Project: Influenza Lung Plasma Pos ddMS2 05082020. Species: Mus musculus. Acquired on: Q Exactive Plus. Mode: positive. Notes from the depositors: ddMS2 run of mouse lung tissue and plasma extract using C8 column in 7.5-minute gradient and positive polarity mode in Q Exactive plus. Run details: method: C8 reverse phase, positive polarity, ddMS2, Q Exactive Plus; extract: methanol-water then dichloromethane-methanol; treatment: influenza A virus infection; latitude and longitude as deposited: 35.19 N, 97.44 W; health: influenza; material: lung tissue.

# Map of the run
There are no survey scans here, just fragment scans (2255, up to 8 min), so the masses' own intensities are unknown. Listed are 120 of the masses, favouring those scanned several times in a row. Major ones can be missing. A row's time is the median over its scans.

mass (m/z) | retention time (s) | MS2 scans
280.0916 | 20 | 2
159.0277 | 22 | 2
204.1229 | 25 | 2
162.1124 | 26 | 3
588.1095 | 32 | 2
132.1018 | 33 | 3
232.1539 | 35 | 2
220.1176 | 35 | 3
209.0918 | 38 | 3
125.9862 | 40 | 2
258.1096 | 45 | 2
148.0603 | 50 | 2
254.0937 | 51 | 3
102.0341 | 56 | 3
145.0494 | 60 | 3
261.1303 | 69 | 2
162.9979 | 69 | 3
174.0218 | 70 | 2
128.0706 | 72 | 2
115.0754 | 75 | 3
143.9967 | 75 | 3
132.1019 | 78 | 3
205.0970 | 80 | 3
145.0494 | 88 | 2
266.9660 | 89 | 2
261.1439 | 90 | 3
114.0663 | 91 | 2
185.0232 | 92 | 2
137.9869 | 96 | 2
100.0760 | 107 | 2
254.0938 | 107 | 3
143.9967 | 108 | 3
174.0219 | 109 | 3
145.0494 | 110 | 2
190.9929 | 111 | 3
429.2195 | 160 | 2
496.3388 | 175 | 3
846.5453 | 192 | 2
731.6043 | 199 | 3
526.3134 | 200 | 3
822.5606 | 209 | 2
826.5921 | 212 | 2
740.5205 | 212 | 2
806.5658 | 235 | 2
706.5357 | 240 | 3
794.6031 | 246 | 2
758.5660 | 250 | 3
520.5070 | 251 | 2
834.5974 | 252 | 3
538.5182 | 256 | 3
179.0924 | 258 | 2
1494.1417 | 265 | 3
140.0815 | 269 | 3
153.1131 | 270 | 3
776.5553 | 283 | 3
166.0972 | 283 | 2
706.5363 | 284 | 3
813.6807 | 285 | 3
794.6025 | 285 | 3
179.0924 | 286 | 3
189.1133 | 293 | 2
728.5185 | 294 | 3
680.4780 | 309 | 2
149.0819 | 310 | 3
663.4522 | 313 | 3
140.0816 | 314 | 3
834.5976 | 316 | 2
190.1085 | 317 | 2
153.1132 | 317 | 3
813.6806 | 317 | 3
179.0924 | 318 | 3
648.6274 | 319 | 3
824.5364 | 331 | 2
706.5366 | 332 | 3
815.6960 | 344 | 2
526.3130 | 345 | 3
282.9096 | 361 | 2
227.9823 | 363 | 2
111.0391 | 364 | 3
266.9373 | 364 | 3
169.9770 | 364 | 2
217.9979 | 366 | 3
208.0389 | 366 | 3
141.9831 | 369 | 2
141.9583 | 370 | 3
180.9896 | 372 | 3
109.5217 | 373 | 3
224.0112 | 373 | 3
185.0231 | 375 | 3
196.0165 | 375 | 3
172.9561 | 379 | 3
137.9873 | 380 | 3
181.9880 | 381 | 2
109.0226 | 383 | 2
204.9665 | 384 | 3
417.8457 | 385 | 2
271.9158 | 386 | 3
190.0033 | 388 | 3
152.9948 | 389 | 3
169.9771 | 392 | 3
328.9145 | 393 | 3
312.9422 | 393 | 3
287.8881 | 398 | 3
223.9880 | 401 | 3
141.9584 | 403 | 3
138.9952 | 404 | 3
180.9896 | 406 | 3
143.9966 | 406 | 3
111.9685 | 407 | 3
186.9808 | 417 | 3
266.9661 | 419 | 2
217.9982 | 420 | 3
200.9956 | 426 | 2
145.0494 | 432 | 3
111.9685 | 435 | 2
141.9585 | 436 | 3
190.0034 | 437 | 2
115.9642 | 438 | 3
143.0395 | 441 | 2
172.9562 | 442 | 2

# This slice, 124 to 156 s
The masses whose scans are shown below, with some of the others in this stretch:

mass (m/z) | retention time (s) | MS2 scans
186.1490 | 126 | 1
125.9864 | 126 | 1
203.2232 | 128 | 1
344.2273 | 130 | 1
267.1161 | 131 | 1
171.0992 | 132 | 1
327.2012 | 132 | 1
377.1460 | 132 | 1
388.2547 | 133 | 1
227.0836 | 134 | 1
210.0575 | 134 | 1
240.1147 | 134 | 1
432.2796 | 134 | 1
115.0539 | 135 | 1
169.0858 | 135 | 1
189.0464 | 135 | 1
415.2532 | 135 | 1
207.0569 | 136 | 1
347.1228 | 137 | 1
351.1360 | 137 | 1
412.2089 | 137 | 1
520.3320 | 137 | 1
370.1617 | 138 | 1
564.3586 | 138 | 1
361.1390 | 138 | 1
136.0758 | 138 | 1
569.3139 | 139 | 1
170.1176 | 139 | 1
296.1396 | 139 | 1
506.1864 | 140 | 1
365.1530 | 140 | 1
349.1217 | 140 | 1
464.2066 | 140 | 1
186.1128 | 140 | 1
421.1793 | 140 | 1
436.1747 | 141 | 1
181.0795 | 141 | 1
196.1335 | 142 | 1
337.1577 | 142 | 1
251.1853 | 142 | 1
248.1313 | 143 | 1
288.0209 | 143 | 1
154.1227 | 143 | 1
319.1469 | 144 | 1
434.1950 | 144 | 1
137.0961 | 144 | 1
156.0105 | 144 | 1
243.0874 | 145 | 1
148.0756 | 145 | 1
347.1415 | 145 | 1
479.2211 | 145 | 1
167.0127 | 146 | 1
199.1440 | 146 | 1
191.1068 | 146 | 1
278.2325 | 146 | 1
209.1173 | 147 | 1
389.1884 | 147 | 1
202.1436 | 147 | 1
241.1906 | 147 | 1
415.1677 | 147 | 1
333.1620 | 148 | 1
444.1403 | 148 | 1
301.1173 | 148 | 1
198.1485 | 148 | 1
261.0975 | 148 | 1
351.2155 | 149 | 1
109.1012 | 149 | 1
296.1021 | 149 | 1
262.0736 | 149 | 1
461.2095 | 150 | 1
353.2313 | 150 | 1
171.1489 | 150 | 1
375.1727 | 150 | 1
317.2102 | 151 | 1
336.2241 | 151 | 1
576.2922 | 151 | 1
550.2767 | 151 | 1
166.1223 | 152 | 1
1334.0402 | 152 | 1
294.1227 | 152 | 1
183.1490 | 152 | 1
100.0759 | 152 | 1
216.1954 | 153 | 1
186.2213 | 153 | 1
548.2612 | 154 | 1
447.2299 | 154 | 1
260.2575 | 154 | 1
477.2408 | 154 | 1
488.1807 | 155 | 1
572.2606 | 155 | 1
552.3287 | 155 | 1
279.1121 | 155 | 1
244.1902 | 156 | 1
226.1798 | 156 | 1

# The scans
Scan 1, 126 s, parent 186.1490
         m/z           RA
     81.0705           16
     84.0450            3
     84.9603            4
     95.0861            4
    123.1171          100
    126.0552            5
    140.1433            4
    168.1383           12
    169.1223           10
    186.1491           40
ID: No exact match. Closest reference: Geranic acid, CC(C)=CCCC(C)=CC(=O)O ([M+H]+ 169.1223), shifted by +17.0265 (+H3N). (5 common, 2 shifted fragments) Ion formula C10H20NO2+. Suggests ammonia added, most simply the ammonium adduct of the same compound. The formula is firmer than the structure.
Peak assignments:
81.0705: C6H9+
95.0861: C7H11+ loss of C3H9NO2
123.1171: C9H15+ loss of CH5NO2
140.1433: C9H18N+ loss of CH2O2
168.1383: C10H18NO+ loss of H2O
186.1491: C10H20NO2+ precursor

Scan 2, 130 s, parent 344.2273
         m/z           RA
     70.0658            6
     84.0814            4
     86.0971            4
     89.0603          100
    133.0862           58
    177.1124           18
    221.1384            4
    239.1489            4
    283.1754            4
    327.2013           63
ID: [M+NH4]+ of C14H30O8: heptaethylene glycol, OCCOCCOCCOCCOCCOCCOCCO. Estimated probability 0.95.
Chance of each structure for C14H30O8 [M+NH4]+:
heptaethylene glycol, OCCOCCOCCOCCOCCOCCOCCO (95%)
something else (5%)
Peak assignments:
89.0603: C4H9O2+ (*CCOCCO)
133.0862: C6H13O3+ (*CCOCCOCCO)
177.1124: C8H17O4+ (*CCOCCOCCOCCO)
239.1489: C10H23O6+ (*OCCOCCOCCOCCOCCO)
283.1754: C12H27O7+ (*OCCOCCOCCOCCOCCOCCO)
327.2013: C14H31O8+ loss of NH3

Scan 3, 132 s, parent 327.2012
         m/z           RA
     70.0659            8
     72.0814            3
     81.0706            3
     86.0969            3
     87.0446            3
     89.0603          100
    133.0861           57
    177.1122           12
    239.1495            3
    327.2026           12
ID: Appears at about the same time as scan 2, and together they fit one molecule, C14H30O8, as [M+NH4]+ there and [M+H]+ here. That would make the ion C14H31O8+.
Peak assignments:
89.0603: C4H9O2+
133.0861: C6H13O3+
177.1122: C8H17O4+
327.2026: C14H31O8+ precursor

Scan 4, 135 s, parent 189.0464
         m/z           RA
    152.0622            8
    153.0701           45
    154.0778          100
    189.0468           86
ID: The ion is C12H10Cl+. Estimated probability 0.99.
Chance of each structure:
1-(8-chloronaphthalen-1-yl)ethanol, CC(O)c1cccc2cccc(Cl)c12 as [M+H-H2O]+ (14%)
Clc1ccc(-c2ccccc2)cc1 as [M+H]+ (5%)
something else (81%)
Peak assignments:
153.0701: C12H9+ loss of HCl
154.0778: C12H10+•
189.0468: C12H10Cl+ precursor

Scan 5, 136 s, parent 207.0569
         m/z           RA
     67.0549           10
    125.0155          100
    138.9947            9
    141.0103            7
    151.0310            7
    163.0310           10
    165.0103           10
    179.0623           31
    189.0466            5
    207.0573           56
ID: The ion is C12H12ClO+. Possibly formed in the source. Estimated probability 0.99.
Peak assignments:
67.0549: C5H7+
125.0155: C7H6Cl+ loss of C5H6O
138.9947: C7H4ClO+ loss of C5H8
141.0103: C7H6ClO+ loss of C5H6
151.0310: C9H8Cl+ loss of C3H4O
163.0310: C10H8Cl+ loss of C2H4O
165.0103: C9H6ClO+ loss of C3H6
179.0623: C11H12Cl+ loss of CO
189.0466: C12H10Cl+ loss of H2O
207.0573: C12H12ClO+ precursor

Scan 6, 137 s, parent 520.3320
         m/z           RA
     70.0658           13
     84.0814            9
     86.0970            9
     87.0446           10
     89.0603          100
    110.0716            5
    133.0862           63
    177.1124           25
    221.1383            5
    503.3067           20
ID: The ion is C22H50NO12+. Estimated probability 0.98. Likely class: Organooxygen compounds.
Peak assignments:
87.0446: C4H7O2+
89.0603: C4H9O2+
133.0862: C6H13O3+
177.1124: C8H17O4+
221.1383: C10H21O5+
503.3067: C22H47O12+ loss of NH3

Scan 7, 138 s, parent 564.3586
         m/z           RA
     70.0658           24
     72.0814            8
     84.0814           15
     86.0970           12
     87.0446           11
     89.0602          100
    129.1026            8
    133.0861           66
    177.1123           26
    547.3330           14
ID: The ion is C24H54NO13+. Estimated probability 1.00.
Peak assignments:
87.0446: C4H7O2+
89.0602: C4H9O2+
133.0861: C6H13O3+
177.1123: C8H17O4+
547.3330: C24H51O13+ loss of NH3

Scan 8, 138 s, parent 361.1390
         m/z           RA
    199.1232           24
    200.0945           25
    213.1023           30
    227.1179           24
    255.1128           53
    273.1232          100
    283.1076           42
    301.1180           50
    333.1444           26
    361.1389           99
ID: Likely formula C18H20N2O6 ([M+H]+, ion C18H21N2O6+). Estimated probability 0.94.
Chance of each structure for C18H20N2O6 [M+H]+:
CC1=C(CCC(=O)O)C(=Cc2[nH]c(C=O)c(C)c2CCC(=O)O)NC1=O (in silico) (9%)
Cc1c(-c2[nH]c(C=O)c(CCC(=O)O)c2C)[nH]c(C=O)c1CCC(=O)O (in silico) (3%)
Cc1c(C=O)[nH]c(-c2[nH]c(C=O)c(C)c2CCC(=O)O)c1CCC(=O)O (in silico) (3%)
something else (85%)
Peak assignments:
199.1232: C13H15N2+
200.0945: C12H12N2O+•
213.1023: C13H13N2O+
227.1179: C14H15N2O+
255.1128: C15H15N2O2+
273.1232: C15H17N2O3+ loss of C3H4O3
283.1076: C16H15N2O3+ loss of C2H6O3
333.1444: C17H21N2O5+ loss of CO
361.1389: C18H21N2O6+ precursor

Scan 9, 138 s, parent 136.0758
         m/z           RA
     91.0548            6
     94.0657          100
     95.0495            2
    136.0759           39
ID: The ion is C8H10NO+. Estimated probability 1.00.
Peak assignments:
91.0548: C7H7+ loss of CH3NO
94.0657: C6H8N+ loss of C2H2O
136.0759: C8H10NO+ precursor

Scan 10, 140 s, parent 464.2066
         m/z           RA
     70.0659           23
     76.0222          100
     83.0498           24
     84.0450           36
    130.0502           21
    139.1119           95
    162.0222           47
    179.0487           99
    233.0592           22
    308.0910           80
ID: Formula C19H33N3O8S, ion [M+H]+. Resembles 4-hydroxynonenal glutathione (CCCCCC(O)C(CC=O)SCC(NC(=O)CCC(N)C(=O)O)C(=O)NCC(=O)O) but not peak for peak; possibly an isomer.
Peak assignments:
76.0222: C2H6NS+
83.0498: C5H7O+
84.0450: C4H6NO+
130.0502: C5H8NO3+
139.1119: C9H15O+
162.0222: C5H8NO3S+
179.0487: C5H11N2O3S+
308.0910: C10H18N3O6S+

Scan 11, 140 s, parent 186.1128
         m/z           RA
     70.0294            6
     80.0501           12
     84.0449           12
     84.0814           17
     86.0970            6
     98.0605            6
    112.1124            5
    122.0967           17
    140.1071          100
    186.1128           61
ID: The ion is C9H16NO3+. Estimated probability 1.00.
Peak assignments:
70.0294: C3H4NO+
80.0501: C5H6N+
84.0449: C4H6NO+
84.0814: C5H10N+
86.0970: C5H12N+
98.0605: C5H8NO+ loss of C4H8O2
112.1124: C7H14N+ loss of C2H2O3
122.0967: C8H12N+ loss of CH2O2 + H2O
140.1071: C8H14NO+ loss of CH2O2
186.1128: C9H16NO3+ precursor

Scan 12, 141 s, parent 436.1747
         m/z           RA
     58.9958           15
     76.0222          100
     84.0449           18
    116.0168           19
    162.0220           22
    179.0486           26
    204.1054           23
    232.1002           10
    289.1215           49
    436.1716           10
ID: Likely formula C17H29N3O8S ([M+H]+, ion C17H30N3O8S+). Estimated probability 0.94. Likely class: Carboxylic acids and derivatives.
Peak assignments:
58.9958: C2H3S+
76.0222: C2H6NS+
84.0449: C4H6NO+
116.0168: C4H6NOS+
162.0220: C5H8NO3S+
179.0486: C5H11N2O3S+
204.1054: C9H18NO2S+
289.1215: C12H21N2O4S+
436.1716: C17H30N3O8S+ precursor

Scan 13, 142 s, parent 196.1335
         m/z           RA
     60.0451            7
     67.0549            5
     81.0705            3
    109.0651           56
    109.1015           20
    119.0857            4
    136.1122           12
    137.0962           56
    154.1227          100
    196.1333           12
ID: The ion is C11H18NO2+. Estimated probability 1.00.
Peak assignments:
60.0451: C2H6NO+
67.0549: C5H7+
109.0651: C7H9O+ loss of C4H9NO
109.1015: C8H13+ loss of C3H5NO2
119.0857: C9H11+ loss of C2H7NO2
136.1122: C9H14N+ loss of C2H4O2
137.0962: C9H13O+ loss of C2H5NO
154.1227: C9H16NO+ loss of C2H2O
196.1333: C11H18NO2+ precursor

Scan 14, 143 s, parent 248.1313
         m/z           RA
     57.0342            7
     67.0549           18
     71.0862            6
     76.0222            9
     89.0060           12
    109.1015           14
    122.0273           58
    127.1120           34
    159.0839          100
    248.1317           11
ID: Likely formula C11H21NO3S ([M+H]+, ion C11H22NO3S+). Estimated probability 0.99.
Chance of each structure for C11H21NO3S [M+H]+:
CCCCCC(=O)CCSCC(N)C(=O)O (in silico) (16%)
something else (84%)
Peak assignments:
57.0342: C3H5O+
67.0549: C5H7+
71.0862: C5H11+
76.0222: C2H6NS+
89.0060: C3H5OS+
109.1015: C8H13+
122.0273: C3H8NO2S+
127.1120: C8H15O+
159.0839: C8H15OS+ loss of C3H7NO2
248.1317: C11H22NO3S+ precursor

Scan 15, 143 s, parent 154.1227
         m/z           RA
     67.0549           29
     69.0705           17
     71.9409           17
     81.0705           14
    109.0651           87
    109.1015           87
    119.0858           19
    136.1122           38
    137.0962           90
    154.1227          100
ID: The ion is C9H16NO+. Estimated probability 0.99.
Peak assignments:
67.0549: C5H7+ loss of C4H9NO
69.0705: C5H9+ loss of C4H7NO
81.0705: C6H9+ loss of C3H7NO
109.0651: C7H9O+ loss of C2H7N
109.1015: C8H13+ loss of CH3NO
119.0858: C9H11+ loss of H2O + NH3
136.1122: C9H14N+ loss of H2O
137.0962: C9H13O+ loss of NH3
154.1227: C9H16NO+ precursor

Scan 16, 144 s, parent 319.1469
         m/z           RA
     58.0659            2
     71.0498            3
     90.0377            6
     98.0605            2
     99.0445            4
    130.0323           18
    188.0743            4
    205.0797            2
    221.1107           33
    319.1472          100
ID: Level 4: C17H23N2O2S+.
Peak assignments:
58.0659: C3H8N+
71.0498: C4H7O+
90.0377: C3H8NS+
98.0605: C5H8NO+
99.0445: C5H7O2+
130.0323: C5H8NOS+
188.0743: C8H14NO2S+
205.0797: C11H13N2S+
221.1107: C12H17N2S+ loss of C5H6O2
319.1472: C17H23N2O2S+ precursor

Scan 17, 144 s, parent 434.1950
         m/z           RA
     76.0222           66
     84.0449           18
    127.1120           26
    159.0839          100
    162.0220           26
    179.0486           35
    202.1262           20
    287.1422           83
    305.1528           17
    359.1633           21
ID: Likely formula C18H31N3O7S ([M+H]+, ion C18H32N3O7S+). Estimated probability 0.97. Likely class: Carboxylic acids and derivatives.
Chance of each structure for C18H31N3O7S [M+H]+:
CCCCCC(=O)CCSCC(NC(=O)CCC(N)C(=O)O)C(=O)NCC(=O)O (in silico) (21%)
something else (79%)
Peak assignments:
76.0222: C2H6NS+
84.0449: C4H6NO+
127.1120: C8H15O+
159.0839: C8H15OS+
202.1262: C10H20NOS+

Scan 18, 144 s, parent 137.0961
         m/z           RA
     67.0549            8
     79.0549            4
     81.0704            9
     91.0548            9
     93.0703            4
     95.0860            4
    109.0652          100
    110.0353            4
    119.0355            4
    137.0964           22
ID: The ion is C9H13O+. Estimated probability 1.00.
Peak assignments:
67.0549: C5H7+ loss of C4H6O
79.0549: C6H7+ loss of C3H6O
81.0704: C6H9+ loss of C3H4O
91.0548: C7H7+ loss of C2H6O
93.0703: C7H9+ loss of C2H4O
109.0652: C7H9O+ loss of C2H4
137.0964: C9H13O+ precursor

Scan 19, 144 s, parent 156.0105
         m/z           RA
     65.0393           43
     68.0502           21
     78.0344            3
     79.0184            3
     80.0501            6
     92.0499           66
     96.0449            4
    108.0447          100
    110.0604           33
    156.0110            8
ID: The ion is C6H6NO2S+. Estimated probability 1.00. Likely class: Benzene and substituted derivatives.
Peak assignments:
65.0393: C5H5+ loss of CHNO2S
68.0502: C4H6N+ loss of C2O2S
80.0501: C5H6N+ loss of CO2S
92.0499: C6H6N+ loss of O2S
108.0447: C6H6NO+ loss of OS
156.0110: C6H6NO2S+ precursor

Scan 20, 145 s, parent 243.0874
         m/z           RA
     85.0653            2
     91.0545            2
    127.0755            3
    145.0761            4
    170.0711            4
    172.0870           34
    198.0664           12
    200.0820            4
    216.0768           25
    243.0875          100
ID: Putatively lumichrome (C12H10N4O2, [M+H]+): Cc1cc2nc3nc(O)nc(O)c3nc2cc1C.
Peak assignments:
145.0761: C9H9N2+ loss of C3H2N2O2
170.0711: C10H8N3+ loss of C2H3NO2
172.0870: C10H10N3+ loss of C2HNO2
198.0664: C11H8N3O+ loss of CH3NO
200.0820: C11H10N3O+ loss of HNCO
216.0768: C11H10N3O2+ loss of HCN
243.0875: C12H11N4O2+ precursor

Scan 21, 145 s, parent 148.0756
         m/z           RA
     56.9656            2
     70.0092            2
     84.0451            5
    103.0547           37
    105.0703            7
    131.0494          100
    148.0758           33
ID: The ion is C9H10NO+. Estimated probability 1.00.
Peak assignments:
84.0451: C4H6NO+ loss of C5H4
103.0547: C8H7+ loss of CH3NO
105.0703: C8H9+ loss of HNCO
131.0494: C9H7O+ loss of NH3
148.0758: C9H10NO+ precursor

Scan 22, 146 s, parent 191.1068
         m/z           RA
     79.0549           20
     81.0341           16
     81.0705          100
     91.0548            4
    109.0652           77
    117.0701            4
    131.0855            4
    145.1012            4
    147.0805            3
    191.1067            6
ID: The ion is C12H15O2+. Estimated probability 0.99.
Peak assignments:
79.0549: C6H7+
81.0341: C5H5O+
81.0705: C6H9+
109.0652: C7H9O+ loss of C5H6O
191.1067: C12H15O2+ precursor

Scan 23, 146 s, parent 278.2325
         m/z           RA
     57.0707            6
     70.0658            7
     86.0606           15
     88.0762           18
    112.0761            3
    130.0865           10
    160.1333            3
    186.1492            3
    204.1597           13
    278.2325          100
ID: Likely formula C14H31NO4 ([M+H]+, ion C14H32NO4+). Estimated probability 0.98.
Chance of each structure for C14H31NO4 [M+H]+:
1-butoxy-3-[(3-butoxy-2-hydroxypropyl)amino]propan-2-ol, CCCCOCC(O)CNCC(O)COCCCC (44%)
something else (56%)
Peak assignments:
57.0707: C4H9+
70.0658: C4H8N+
86.0606: C4H8NO+
88.0762: C4H10NO+
112.0761: C6H10NO+
130.0865: C6H12NO2+
160.1333: C8H18NO2+
204.1597: C10H22NO3+ loss of C4H10O
278.2325: C14H32NO4+ precursor

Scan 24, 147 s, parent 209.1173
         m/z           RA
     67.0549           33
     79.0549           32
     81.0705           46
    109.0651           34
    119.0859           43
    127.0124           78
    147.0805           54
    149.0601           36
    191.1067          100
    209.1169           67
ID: The ion is C12H17O3+. Estimated probability 0.91.
Peak assignments:
67.0549: C5H7+
79.0549: C6H7+
81.0705: C6H9+
109.0651: C7H9O+
119.0859: C9H11+ loss of C3H6O3
147.0805: C10H11O+ loss of C2H6O2
149.0601: C9H9O2+ loss of C3H8O
191.1067: C12H15O2+ loss of H2O
209.1169: C12H17O3+ precursor

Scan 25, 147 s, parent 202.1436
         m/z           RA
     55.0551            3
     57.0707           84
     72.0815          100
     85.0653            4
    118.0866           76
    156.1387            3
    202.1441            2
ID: Likely formula C10H19NO3 ([M+H]+, ion C10H20NO3+). Estimated probability 0.99. Likely class: Carboxylic acids and derivatives.
Chance of each structure for C10H19NO3 [M+H]+:
3-methyl-2-(2-methylbutanoylamino)butanoic acid, CCC(C)C(=O)NC(C(=O)O)C(C)C (in silico) (7%)
CC(C)CC(=O)NC(C(=O)O)C(C)C (4%)
something else (89%)
Peak assignments:
57.0707: C4H9+
72.0815: C4H10N+
118.0866: C5H12NO2+ loss of C5H8O
202.1441: C10H20NO3+ precursor

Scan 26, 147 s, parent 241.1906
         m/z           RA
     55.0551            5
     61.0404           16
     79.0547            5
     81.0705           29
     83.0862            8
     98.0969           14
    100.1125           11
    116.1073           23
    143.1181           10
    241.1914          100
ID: The ion is C13H25N2O2+. Estimated probability 1.00. Likely class: Organooxygen compounds.
Peak assignments:
55.0551: C4H7+
79.0547: C6H7+
81.0705: C6H9+
83.0862: C6H11+
98.0969: C6H12N+
100.1125: C6H14N+
116.1073: C6H14NO+
143.1181: C7H15N2O+ loss of C6H10O
241.1914: C13H25N2O2+ precursor

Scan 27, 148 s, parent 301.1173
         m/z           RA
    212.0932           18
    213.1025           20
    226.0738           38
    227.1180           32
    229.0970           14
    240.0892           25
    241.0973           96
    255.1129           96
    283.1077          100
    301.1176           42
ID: Likely formula C16H16N2O4 ([M+H]+, ion C16H17N2O4+). Estimated probability 0.88.
Chance of each structure for C16H16N2O4 [M+H]+:
C=CC1=C(C)C(=CC2=NC(=O)C(CCC(=O)O)=C2C)NC1=O (16%)
something else (84%)
Peak assignments:
212.0932: C10H14NO4+ loss of C6H3N
213.1025: C13H13N2O+ loss of C3H4O3
226.0738: C13H10N2O2+•
227.1180: C14H15N2O+ loss of C2H2O3
240.0892: C14H12N2O2+•
241.0973: C14H13N2O2+ loss of C2H4O2
255.1129: C15H15N2O2+ loss of CH2O2
283.1077: C16H15N2O3+ loss of H2O
301.1176: C16H17N2O4+ precursor

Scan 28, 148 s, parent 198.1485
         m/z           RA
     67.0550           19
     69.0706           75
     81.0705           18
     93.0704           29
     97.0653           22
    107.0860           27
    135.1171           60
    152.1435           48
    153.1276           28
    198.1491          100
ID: The ion is C11H20NO2+. Estimated probability 1.00.
Peak assignments:
67.0550: C5H7+
69.0706: C5H9+
81.0705: C6H9+
93.0704: C7H9+
97.0653: C6H9O+
107.0860: C8H11+ loss of C3H9NO2
135.1171: C10H15+ loss of CH5NO2
152.1435: C10H18N+ loss of CH2O2
153.1276: C10H17O+ loss of CH3NO
198.1491: C11H20NO2+ precursor

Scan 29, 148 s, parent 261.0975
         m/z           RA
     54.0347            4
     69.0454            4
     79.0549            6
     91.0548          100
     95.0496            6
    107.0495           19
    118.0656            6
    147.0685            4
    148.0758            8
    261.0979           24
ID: Benznidazole, C12H12N4O3, [M+H]+, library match (level 2). SMILES O=C(Cn1ccnc1[N+](=O)[O-])NCc1ccccc1.
Peak assignments:
54.0347: C3H4N+
69.0454: C3H5N2+
79.0549: C6H7+ (*c1ccccc1)
91.0548: C7H7+ benzyl/tropylium
95.0496: C6H7O+
107.0495: C7H7O+
118.0656: C8H8N+
148.0758: C9H10NO+ (*CC(=O)NCc1ccccc1)
261.0979: C12H13N4O3+ precursor

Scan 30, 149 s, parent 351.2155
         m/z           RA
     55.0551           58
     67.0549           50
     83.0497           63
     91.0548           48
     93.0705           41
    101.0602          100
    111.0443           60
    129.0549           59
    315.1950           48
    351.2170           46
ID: [M+H]+ of C20H30O5; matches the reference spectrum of CCC=CCC(O)C=CC1C(O)CC2OC(=CCCCC(=O)O)CC21.
Peak assignments:
55.0551: C4H7+ (*C=CCC)
67.0549: C5H7+
83.0497: C5H7O+
91.0548: C7H7+
93.0705: C7H9+
101.0602: C5H9O2+
111.0443: C6H7O2+
129.0549: C6H9O3+
351.2170: C20H31O5+ precursor

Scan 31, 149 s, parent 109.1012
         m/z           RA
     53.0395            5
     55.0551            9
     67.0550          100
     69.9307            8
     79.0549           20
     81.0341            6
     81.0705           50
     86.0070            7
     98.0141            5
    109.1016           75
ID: The ion is C8H13+. Possibly formed in the source. Estimated probability 1.00.
Peak assignments:
53.0395: C4H5+ loss of C4H8
55.0551: C4H7+ loss of C4H6
67.0550: C5H7+ loss of C3H6
79.0549: C6H7+ loss of C2H6
81.0705: C6H9+ loss of C2H4
109.1016: C8H13+ precursor

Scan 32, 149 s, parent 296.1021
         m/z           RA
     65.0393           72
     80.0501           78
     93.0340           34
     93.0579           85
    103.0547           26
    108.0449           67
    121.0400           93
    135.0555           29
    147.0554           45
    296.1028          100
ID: Likely formula C16H13N3O3 ([M+H]+, ion C16H14N3O3+). Estimated probability 0.81.
Peak assignments:
65.0393: C5H5+
80.0501: C5H6N+
93.0340: C6H5O+
93.0579: C6H7N+•
103.0547: C8H7+
108.0449: C6H6NO+
121.0400: C6H5N2O+
135.0555: C7H7N2O+
147.0554: C8H7N2O+
296.1028: C16H14N3O3+ precursor

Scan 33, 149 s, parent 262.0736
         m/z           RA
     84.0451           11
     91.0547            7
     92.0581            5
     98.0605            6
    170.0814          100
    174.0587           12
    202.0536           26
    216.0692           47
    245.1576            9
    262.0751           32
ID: The ion is C10H16NO5S+. Estimated probability 0.97.
Chance of each structure for C10H17NO6S [M+H-H2O]+:
O=C(O)CCCC(NC(CCS)C(=O)O)C(=O)O (6%)
CSCCC(NC(CCC(=O)O)C(=O)O)C(=O)O (4%)
something else (90%)
Peak assignments:
84.0451: C4H6NO+
91.0547: C7H7+
98.0605: C5H8NO+
170.0814: C8H12NO3+ loss of C2H4O2S
174.0587: C7H12NO2S+ loss of C3H4O3
202.0536: C8H12NO3S+ loss of C2H4O2
216.0692: C9H14NO3S+ loss of CH2O2
262.0751: C10H16NO5S+ precursor

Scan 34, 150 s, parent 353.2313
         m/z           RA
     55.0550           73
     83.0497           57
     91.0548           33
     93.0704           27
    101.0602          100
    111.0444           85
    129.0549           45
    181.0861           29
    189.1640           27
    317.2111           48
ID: The ion is C20H33O5+. Estimated probability 1.00.
Peak assignments:
55.0550: C4H7+
83.0497: C5H7O+
91.0548: C7H7+
93.0704: C7H9+
101.0602: C5H9O2+
111.0444: C6H7O2+
129.0549: C6H9O3+
181.0861: C10H13O3+
189.1640: C14H21+
317.2111: C20H29O3+ loss of 2 H2O

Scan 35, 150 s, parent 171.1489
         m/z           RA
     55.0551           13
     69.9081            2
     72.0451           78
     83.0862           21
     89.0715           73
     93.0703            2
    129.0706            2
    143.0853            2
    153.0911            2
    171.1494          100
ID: Likely formula C9H18N2O ([M+H]+, ion C9H19N2O+). Estimated probability 0.91.
Chance of each structure for C9H18N2O [M+H]+:
3-Cyclohexyl-1,1-dimethylurea, CN(C)C(=O)NC1CCCCC1 (40%)
something else (60%)
Peak assignments:
55.0551: C4H7+
72.0451: C3H6NO+ loss of C6H13N
83.0862: C6H11+ loss of C3H8N2O
89.0715: C3H9N2O+ loss of C6H10
171.1494: C9H19N2O+ precursor

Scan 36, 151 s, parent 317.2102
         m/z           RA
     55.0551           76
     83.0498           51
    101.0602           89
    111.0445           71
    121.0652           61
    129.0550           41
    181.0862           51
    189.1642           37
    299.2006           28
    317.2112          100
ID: Level 3: related to the [M+H]+ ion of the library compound, CCC=CCC(O)C=CC1C(O)CC2OC(=CCCCC(=O)O)CC21, with -H2O2 (-34.0055 Da). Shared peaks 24, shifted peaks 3. Likely C20H28O3, observed as [M+H]+. Treat the relationship as a lead only.
Peak assignments:
55.0551: C4H7+
83.0498: C5H7O+
101.0602: C5H9O2+
111.0445: C6H7O2+
121.0652: C8H9O+
129.0550: C6H9O3+
181.0862: C10H13O3+
299.2006: C20H27O2+ loss of H2O
317.2112: C20H29O3+ precursor

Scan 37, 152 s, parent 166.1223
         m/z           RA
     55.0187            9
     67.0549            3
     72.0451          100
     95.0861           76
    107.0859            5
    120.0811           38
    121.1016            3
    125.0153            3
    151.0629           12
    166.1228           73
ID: The ion is C10H16NO+. Estimated probability 1.00.
Peak assignments:
55.0187: C3H3O+
72.0451: C3H6NO+ loss of C7H10
95.0861: C7H11+ loss of C3H5NO
107.0859: C8H11+ loss of C2H5NO
120.0811: C8H10N+ loss of C2H6O
166.1228: C10H16NO+ precursor

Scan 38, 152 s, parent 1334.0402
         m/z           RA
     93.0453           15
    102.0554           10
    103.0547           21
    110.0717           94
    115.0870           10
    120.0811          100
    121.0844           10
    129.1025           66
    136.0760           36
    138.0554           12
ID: Low-mass fragments fit 138.0554 C7H8NO2+, 136.0760 C8H10NO+, 129.1025 C6H13N2O+, 120.0811 C8H10N+, 115.0870 C5H11N2O+, 110.0717 C5H8N3+, 103.0547 C8H7+, 102.0554 C4H8NO2+, 93.0453 C5H5N2+. Possible markers: 136.0760 (tyrosine immonium), 120.0811 (phenylalanine immonium), 110.0717 (histidine immonium).

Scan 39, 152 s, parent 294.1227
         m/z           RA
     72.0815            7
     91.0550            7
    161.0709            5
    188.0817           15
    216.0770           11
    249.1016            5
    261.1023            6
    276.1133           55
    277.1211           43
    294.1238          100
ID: The ion is C17H16N3O2+. Estimated probability 0.99.
Peak assignments:
91.0550: C7H7+
161.0709: C9H9N2O+
188.0817: C10H10N3O+
216.0770: C11H10N3O2+ loss of C6H6
276.1133: C17H14N3O+ loss of H2O
277.1211: C17H15N3O+•
294.1238: C17H16N3O2+ precursor

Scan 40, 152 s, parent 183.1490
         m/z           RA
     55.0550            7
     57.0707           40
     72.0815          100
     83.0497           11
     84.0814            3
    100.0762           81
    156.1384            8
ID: The ion is C10H19N2O+. Estimated probability 1.00.
Peak assignments:
55.0550: C4H7+
57.0707: C4H9+
72.0815: C4H10N+
83.0497: C5H7O+
100.0762: C5H10NO+ loss of C5H9N
156.1384: C9H18NO+ loss of HCN

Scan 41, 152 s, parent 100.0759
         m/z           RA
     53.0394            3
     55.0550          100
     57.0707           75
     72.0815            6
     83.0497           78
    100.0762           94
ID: The ion is C5H10NO+. Estimated probability 1.00.
Peak assignments:
55.0550: C4H7+ loss of CH3NO
57.0707: C4H9+ loss of HNCO
72.0815: C4H10N+ loss of CO
83.0497: C5H7O+ loss of NH3
100.0762: C5H10NO+ precursor

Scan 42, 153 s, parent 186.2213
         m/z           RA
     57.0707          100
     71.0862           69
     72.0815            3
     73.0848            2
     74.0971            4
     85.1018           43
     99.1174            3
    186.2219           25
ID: The ion is C12H28N+. Estimated probability 1.00.
Peak assignments:
57.0707: C4H9+
71.0862: C5H11+
74.0971: C4H12N+
85.1018: C6H13+
186.2219: C12H28N+ precursor

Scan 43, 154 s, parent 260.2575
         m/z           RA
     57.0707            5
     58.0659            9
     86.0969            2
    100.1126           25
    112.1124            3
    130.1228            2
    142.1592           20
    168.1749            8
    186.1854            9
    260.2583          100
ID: Likely formula C15H33NO2 ([M+H]+, ion C15H34NO2+). Estimated probability 0.96.
Chance of each structure for C15H33NO2 [M+H]+:
1-butoxy-3-(dibutylamino)propan-2-ol, CCCCOCC(O)CN(CCCC)CCCC (45%)
something else (55%)
Peak assignments:
57.0707: C4H9+
58.0659: C3H8N+
86.0969: C5H12N+
100.1126: C6H14N+
112.1124: C7H14N+
130.1228: C7H16NO+
142.1592: C9H20N+
186.1854: C11H24NO+ loss of C4H10O
260.2583: C15H34NO2+ precursor

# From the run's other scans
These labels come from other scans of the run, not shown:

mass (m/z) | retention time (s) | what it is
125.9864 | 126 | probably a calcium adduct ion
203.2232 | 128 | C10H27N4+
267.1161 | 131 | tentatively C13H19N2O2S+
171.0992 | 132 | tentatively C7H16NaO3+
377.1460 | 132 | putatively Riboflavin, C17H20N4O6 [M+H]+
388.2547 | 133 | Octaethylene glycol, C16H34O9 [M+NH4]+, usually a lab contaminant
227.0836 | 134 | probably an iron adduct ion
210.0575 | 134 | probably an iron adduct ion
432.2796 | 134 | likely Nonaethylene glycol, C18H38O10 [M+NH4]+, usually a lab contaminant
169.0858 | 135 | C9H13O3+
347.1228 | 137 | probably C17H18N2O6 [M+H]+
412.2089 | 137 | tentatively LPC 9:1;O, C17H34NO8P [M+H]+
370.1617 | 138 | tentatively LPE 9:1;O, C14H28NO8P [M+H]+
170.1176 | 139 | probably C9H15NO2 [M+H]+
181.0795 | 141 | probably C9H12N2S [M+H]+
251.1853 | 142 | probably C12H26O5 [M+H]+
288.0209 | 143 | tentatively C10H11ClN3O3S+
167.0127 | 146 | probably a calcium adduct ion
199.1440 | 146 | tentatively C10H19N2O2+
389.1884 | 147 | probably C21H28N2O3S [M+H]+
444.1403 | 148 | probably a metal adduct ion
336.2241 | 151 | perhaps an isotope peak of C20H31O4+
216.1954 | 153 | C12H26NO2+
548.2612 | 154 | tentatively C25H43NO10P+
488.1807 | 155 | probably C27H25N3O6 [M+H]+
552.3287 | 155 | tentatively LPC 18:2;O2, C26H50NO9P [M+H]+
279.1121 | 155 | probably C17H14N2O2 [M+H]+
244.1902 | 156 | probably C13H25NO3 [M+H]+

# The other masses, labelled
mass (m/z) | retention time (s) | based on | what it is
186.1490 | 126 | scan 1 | C10H20NO2+
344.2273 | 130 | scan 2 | heptaethylene glycol, C14H30O8 [M+NH4]+, usually a lab contaminant
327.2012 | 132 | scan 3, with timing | probably [M+H]+ of the molecule that gives 344.2273 (heptaethylene glycol), usually a lab contaminant
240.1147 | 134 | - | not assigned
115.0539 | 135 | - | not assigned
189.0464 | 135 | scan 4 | C12H10Cl+
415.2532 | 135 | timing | probably [M+H]+ of the molecule that gives 432.2796 (likely Nonaethylene glycol), usually a lab contaminant
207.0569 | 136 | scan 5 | C12H12ClO+
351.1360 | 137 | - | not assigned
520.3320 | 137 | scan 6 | C22H50NO12+
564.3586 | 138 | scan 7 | C24H54NO13+
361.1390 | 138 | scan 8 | probably C18H20N2O6 [M+H]+
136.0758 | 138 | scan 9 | C8H10NO+
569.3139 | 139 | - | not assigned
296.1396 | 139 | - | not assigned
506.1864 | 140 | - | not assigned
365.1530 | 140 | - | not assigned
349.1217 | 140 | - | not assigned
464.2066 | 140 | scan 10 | tentatively 4-hydroxynonenal glutathione or an isomer, C19H33N3O8S [M+H]+
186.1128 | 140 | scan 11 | C9H16NO3+
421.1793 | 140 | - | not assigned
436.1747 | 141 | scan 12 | probably C17H29N3O8S [M+H]+
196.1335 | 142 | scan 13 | C11H18NO2+
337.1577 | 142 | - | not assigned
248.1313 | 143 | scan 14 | probably C11H21NO3S [M+H]+
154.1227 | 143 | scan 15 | C9H16NO+
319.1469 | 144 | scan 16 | C17H23N2O2S+
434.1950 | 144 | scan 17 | probably C18H31N3O7S [M+H]+
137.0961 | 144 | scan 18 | C9H13O+
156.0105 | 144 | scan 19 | C6H6NO2S+
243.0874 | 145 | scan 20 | putatively lumichrome, C12H10N4O2 [M+H]+
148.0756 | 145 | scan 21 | C9H10NO+
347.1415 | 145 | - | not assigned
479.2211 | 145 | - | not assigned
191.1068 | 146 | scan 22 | C12H15O2+
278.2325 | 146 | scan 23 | probably C14H31NO4 [M+H]+
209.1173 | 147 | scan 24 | C12H17O3+
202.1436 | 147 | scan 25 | probably C10H19NO3 [M+H]+
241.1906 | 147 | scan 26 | C13H25N2O2+
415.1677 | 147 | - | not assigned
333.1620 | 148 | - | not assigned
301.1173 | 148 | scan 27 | probably C16H16N2O4 [M+H]+
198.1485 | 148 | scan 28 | C11H20NO2+
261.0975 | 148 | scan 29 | putatively Benznidazole, C12H12N4O3 [M+H]+
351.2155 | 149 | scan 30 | putatively CCC=CCC(O)C=CC1C(O)CC2OC(=CCCCC(=O)O)CC21, C20H30O5 [M+H]+
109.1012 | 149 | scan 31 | C8H13+
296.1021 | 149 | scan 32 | probably C16H13N3O3 [M+H]+
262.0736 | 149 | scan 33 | C10H16NO5S+
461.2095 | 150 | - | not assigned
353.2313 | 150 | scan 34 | C20H33O5+
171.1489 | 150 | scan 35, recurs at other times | probably C9H18N2O [M+H]+ (perhaps background, or a peak's tail)
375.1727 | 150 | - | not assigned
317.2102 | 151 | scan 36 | probably C20H28O3 [M+H]+
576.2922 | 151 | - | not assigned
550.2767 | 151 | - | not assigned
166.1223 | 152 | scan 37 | C10H16NO+
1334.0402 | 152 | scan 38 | not assigned
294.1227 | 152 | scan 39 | C17H16N3O2+
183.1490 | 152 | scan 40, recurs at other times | C10H19N2O+ (perhaps background, or a peak's tail)
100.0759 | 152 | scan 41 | C5H10NO+
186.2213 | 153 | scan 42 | C12H28N+
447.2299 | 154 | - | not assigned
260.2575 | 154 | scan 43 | probably C15H33NO2 [M+H]+
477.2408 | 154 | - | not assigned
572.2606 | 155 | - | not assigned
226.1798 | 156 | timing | probably [M+H-H2O]+ of the molecule that gives 244.1902 (C13H25NO3)

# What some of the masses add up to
- At 130 s, 2 masses probably come from one molecule, heptaethylene glycol (C14H30O8), usually a lab contaminant: 344.2273 [M+NH4]+ and 327.2012 [M+H]+.
- At 134 s, 2 masses probably come from one molecule, likely Nonaethylene glycol (C18H38O10), usually a lab contaminant: 432.2796 [M+NH4]+ and 415.2532 [M+H]+.
- At 156 s, 2 masses probably come from one molecule, C13H25NO3: 244.1902 [M+H]+ and 226.1798 [M+H-H2O]+.